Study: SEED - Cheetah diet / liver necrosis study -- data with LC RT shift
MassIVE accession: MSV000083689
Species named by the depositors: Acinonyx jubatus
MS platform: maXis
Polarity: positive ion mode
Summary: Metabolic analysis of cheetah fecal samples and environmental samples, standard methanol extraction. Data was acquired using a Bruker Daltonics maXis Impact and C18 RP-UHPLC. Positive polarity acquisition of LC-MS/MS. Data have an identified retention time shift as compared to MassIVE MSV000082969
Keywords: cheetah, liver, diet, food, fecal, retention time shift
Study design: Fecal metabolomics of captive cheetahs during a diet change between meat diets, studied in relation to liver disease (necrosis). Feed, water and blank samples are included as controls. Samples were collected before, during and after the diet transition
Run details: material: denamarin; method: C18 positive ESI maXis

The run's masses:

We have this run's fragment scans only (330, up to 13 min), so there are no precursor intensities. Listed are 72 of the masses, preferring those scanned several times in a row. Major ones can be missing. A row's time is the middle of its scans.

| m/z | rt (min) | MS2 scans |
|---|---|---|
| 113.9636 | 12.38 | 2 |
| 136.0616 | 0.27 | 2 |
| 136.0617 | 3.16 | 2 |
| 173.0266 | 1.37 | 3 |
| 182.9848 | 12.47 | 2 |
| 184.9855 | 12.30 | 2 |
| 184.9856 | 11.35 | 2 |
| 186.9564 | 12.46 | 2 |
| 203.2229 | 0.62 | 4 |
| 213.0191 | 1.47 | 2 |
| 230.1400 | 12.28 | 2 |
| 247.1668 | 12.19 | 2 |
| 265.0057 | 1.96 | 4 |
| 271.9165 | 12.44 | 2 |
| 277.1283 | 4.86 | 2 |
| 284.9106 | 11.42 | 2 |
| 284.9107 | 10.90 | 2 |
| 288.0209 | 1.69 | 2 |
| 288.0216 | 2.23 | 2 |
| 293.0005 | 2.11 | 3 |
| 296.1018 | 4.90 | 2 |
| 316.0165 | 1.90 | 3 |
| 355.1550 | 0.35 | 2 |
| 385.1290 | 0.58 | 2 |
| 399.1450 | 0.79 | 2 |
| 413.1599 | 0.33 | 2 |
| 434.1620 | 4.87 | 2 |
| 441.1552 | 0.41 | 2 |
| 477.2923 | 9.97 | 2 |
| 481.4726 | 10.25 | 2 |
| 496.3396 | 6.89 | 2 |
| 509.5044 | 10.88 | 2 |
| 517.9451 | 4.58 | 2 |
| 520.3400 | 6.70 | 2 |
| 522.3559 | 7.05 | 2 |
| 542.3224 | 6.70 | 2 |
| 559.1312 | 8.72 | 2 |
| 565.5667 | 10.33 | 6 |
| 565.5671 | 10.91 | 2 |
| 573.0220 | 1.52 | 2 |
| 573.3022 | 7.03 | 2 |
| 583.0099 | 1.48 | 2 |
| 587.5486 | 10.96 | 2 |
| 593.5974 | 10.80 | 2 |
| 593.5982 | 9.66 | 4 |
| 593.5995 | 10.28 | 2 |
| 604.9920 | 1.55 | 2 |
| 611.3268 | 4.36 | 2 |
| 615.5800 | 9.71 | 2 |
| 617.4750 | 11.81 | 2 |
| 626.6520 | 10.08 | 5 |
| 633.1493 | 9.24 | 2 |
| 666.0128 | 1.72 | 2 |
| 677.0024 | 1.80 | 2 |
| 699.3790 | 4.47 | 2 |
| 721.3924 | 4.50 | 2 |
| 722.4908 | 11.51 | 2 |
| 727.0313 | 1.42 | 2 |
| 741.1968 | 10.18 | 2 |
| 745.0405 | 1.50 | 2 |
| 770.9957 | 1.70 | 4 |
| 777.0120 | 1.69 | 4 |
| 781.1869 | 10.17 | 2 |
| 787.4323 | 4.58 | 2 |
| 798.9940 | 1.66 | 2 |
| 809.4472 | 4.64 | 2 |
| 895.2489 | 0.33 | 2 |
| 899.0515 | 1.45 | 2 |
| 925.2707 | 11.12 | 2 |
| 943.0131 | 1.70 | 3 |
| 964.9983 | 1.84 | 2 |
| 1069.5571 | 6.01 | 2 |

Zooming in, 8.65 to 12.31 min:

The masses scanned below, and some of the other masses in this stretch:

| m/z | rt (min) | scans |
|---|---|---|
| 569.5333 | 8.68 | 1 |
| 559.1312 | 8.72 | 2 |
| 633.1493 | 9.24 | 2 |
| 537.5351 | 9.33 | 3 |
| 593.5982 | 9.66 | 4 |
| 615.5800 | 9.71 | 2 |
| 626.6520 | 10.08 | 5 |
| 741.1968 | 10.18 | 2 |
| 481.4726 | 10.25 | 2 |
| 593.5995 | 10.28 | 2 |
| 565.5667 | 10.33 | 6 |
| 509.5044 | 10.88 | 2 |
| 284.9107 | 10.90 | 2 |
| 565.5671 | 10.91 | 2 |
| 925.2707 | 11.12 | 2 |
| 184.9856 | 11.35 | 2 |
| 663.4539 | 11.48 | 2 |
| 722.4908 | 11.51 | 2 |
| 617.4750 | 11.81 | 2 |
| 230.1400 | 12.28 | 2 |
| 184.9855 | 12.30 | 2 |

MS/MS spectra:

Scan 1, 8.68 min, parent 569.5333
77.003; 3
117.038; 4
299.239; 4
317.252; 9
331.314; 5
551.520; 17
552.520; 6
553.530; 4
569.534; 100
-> Likely inorganic or metal-containing ion. This scan alone may not settle the call. Estimated probability 0.78.

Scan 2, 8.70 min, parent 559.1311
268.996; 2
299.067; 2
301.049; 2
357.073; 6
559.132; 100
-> Likely siloxane background ion. This scan alone may not settle the call. Estimated probability 0.93.

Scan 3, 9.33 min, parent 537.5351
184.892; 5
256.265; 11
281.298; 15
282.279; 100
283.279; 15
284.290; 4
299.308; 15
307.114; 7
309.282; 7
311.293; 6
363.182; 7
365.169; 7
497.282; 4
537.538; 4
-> Tentatively N-[2-(hexadecanoylamino)ethyl]hexadecanamide, CCCCCCCCCCCCCCCC(=O)NCCNC(=O)CCCCCCCCCCCCCCC or a related isomer (C34H68N2O2, [M+H]+). This scan alone may not settle the call. Estimated probability 0.67.
Peak assignments:
  m/z 537.538 C34H69N2O2+ precursor
  m/z 282.279 C18H36NO+

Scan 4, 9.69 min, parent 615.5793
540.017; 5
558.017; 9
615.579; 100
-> Ion formula C38H76N2NaO2+; adduct and structure open. This ion alone may not settle the call.

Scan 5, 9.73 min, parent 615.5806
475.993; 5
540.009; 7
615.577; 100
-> Ion formula C38H76N2NaO2+; adduct and structure open. This ion alone may not settle the call.

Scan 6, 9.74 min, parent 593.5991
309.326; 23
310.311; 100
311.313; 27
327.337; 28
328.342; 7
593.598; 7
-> [M+H]+ of C38H76N2O2; probably CCCCCCCCCCCCCCCCCC(=O)NCCNC(=O)CCCCCCCCCCCCCCCCC or a near isomer. Estimated probability 0.75.
Peak assignments:
  m/z 593.598 C38H77N2O2+ precursor
  m/z 327.337 C20H43N2O+
  m/z 310.311 C20H40NO+
  m/z 309.326 C20H41N2+

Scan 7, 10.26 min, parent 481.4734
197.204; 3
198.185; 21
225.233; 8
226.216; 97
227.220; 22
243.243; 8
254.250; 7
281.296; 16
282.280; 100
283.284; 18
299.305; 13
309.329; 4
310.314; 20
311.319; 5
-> Ion C30H61N2O2+, likely [M+H]+ of C30H60N2O2; structure open. Estimated probability 0.97.
Peak assignments:
  m/z 299.305 C18H39N2O+
  m/z 282.280 C18H36NO+
  m/z 281.296 C18H37N2+
  m/z 243.243 C14H31N2O+
  m/z 226.216 C14H28NO+
  m/z 225.233 C14H29N2+
  m/z 198.185 C12H24NO+
Candidates for C30H60N2O2 [M+H]+, with the chance of each:
  CCCCCCCCCCCCCCCC(=O)NCCNC(=O)CCCCCCCCCCC (in silico) 0.18
  none of these 0.82

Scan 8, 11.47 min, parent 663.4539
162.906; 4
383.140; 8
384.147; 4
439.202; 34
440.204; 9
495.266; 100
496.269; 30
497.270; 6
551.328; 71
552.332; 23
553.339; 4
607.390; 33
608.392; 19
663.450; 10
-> Putatively Tris(2,4-di-tert-butylphenyl)phosphate (C42H63O4P, [M+H]+): CC(C)(C)c1ccc(OP(=O)(Oc2ccc(C(C)(C)C)cc2C(C)(C)C)Oc2ccc(C(C)(C)C)cc2C(C)(C)C)c(C(C)(C)C)c1.
Peak assignments:
  m/z 663.450 C42H64O4P+ precursor
  m/z 607.390 C38H56O4P+
  m/z 551.328 C34H48O4P+
  m/z 495.266 C30H40O4P+
  m/z 439.202 C26H32O4P+
  m/z 383.140 C22H24O4P+

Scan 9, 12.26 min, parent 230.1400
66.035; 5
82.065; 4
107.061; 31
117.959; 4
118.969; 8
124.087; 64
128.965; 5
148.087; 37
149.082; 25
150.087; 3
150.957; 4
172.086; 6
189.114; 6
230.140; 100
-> Ion formula C12H16N5+; adduct and structure open. Estimated probability 1.00. Class: Diazines.
Peak assignments:
  m/z 230.140 C12H16N5+ precursor
  m/z 189.114 C10H13N4+
  m/z 172.086 C10H10N3+
  m/z 149.082 C7H9N4+
  m/z 148.087 C8H10N3+
  m/z 124.087 C6H10N3+
  m/z 107.061 C6H7N2+
  m/z 82.065 C5H8N+

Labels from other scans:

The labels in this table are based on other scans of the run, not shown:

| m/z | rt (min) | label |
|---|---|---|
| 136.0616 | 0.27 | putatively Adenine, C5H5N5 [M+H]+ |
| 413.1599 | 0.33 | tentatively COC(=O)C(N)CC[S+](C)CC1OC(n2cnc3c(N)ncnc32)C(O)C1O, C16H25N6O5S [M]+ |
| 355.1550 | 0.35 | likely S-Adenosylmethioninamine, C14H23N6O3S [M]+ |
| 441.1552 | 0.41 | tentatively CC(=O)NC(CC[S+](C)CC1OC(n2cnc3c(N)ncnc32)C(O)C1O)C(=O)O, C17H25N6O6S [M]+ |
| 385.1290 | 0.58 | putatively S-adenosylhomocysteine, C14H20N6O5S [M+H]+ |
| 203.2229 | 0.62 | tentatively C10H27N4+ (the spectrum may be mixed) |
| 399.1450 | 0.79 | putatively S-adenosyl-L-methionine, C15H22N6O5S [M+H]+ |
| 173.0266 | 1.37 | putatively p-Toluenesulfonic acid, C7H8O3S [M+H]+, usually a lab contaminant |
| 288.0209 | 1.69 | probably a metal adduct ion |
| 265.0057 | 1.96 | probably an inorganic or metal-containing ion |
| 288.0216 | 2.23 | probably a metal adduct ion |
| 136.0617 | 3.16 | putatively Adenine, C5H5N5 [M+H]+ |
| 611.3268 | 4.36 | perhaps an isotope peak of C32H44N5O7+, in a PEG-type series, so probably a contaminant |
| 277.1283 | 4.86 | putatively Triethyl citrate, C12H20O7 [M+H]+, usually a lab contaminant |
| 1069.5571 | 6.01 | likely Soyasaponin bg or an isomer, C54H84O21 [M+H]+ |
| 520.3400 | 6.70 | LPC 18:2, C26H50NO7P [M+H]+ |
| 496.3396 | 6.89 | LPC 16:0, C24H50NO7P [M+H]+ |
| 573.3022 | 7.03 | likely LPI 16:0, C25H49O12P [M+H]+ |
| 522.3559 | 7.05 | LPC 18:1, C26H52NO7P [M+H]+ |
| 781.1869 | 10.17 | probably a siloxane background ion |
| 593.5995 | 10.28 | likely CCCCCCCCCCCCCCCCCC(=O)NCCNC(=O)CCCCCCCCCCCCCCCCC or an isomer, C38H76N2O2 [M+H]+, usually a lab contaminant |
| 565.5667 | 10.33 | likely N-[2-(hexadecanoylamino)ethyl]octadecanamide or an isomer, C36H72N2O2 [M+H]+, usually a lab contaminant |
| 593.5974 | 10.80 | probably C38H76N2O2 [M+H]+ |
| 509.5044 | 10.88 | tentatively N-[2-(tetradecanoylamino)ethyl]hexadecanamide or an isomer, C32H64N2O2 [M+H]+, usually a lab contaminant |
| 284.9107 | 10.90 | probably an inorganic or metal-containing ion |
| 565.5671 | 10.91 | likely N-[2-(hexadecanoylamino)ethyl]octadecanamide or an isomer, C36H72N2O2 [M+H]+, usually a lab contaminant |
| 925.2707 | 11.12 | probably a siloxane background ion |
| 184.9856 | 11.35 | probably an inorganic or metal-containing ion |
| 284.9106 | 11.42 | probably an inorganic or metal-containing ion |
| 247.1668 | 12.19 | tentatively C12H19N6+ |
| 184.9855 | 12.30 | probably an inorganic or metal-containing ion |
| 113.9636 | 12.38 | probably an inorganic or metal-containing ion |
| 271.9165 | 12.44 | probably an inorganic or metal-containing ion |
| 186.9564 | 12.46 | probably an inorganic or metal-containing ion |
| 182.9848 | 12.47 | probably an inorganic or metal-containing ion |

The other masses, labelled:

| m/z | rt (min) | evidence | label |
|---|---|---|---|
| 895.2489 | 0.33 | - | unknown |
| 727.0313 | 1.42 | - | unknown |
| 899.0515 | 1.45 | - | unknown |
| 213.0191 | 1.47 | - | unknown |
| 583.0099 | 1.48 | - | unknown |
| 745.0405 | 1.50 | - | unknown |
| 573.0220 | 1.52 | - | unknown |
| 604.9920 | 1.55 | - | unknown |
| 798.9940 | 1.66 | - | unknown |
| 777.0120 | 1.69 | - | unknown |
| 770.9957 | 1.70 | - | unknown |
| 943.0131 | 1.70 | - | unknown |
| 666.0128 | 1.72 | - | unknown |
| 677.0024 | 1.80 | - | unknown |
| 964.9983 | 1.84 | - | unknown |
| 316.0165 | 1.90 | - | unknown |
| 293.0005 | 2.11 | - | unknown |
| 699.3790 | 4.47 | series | probably a PEG-type polymer or detergent, in a series with steps of C2H4O |
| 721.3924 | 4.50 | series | probably a PEG-type polymer or detergent, in a series with steps of C2H4O |
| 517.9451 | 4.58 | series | probably a PEG-type polymer or detergent, in a series with steps of C2H4O |
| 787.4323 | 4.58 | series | probably a PEG-type polymer or detergent, in a series with steps of C2H4O |
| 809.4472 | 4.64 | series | probably a PEG-type polymer or detergent, in a series with steps of C2H4O |
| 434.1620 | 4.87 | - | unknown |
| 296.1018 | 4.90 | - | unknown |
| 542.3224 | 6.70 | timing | probably [M+Na]+ of the molecule that gives 520.3400 (LPC 18:2) |
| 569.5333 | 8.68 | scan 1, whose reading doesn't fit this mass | unknown |
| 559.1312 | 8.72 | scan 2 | probably a siloxane background ion |
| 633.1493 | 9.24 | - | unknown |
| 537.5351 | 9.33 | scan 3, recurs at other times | tentatively N-[2-(hexadecanoylamino)ethyl]hexadecanamide or an isomer, C34H68N2O2 [M+H]+, usually a lab contaminant (perhaps background, or a peak's tail) |
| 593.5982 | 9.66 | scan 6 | likely CCCCCCCCCCCCCCCCCC(=O)NCCNC(=O)CCCCCCCCCCCCCCCCC or an isomer, C38H76N2O2 [M+H]+, usually a lab contaminant |
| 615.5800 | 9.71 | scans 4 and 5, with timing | probably [M+Na]+ of the molecule that gives 593.5982 (C38H76N2O2), usually a lab contaminant |
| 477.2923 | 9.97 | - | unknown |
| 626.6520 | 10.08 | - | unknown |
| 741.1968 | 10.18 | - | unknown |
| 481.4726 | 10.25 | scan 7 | probably C30H60N2O2 [M+H]+ |
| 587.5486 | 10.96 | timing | probably [M+Na]+ of the molecule that gives 565.5671 (likely N-[2-(hexadecanoylamino)ethyl]octadecanamide or an isomer), usually a lab contaminant |
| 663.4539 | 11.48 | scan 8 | putatively Tris(2,4-di-tert-butylphenyl)phosphate, C42H63O4P [M+H]+, usually a lab contaminant |
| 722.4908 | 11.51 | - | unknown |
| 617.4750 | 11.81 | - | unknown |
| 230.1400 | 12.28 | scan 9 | C12H16N5+ |

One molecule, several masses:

- At 6.70 min, 2 masses probably come from one molecule, LPC 18:2 (C26H50NO7P): 520.3400 [M+H]+ and 542.3224 [M+Na]+.
- At 9.66 min, 2 masses probably come from one molecule, likely CCCCCCCCCCCCCCCCCC(=O)NCCNC(=O)CCCCCCCCCCCCCCCCC or an isomer (C38H76N2O2), usually a lab contaminant: 593.5982 [M+H]+ and 615.5800 [M+Na]+.
- At 10.91 min, 2 masses probably come from one molecule, likely N-[2-(hexadecanoylamino)ethyl]octadecanamide or an isomer (C36H72N2O2), usually a lab contaminant: 565.5671 [M+H]+ and 587.5486 [M+Na]+.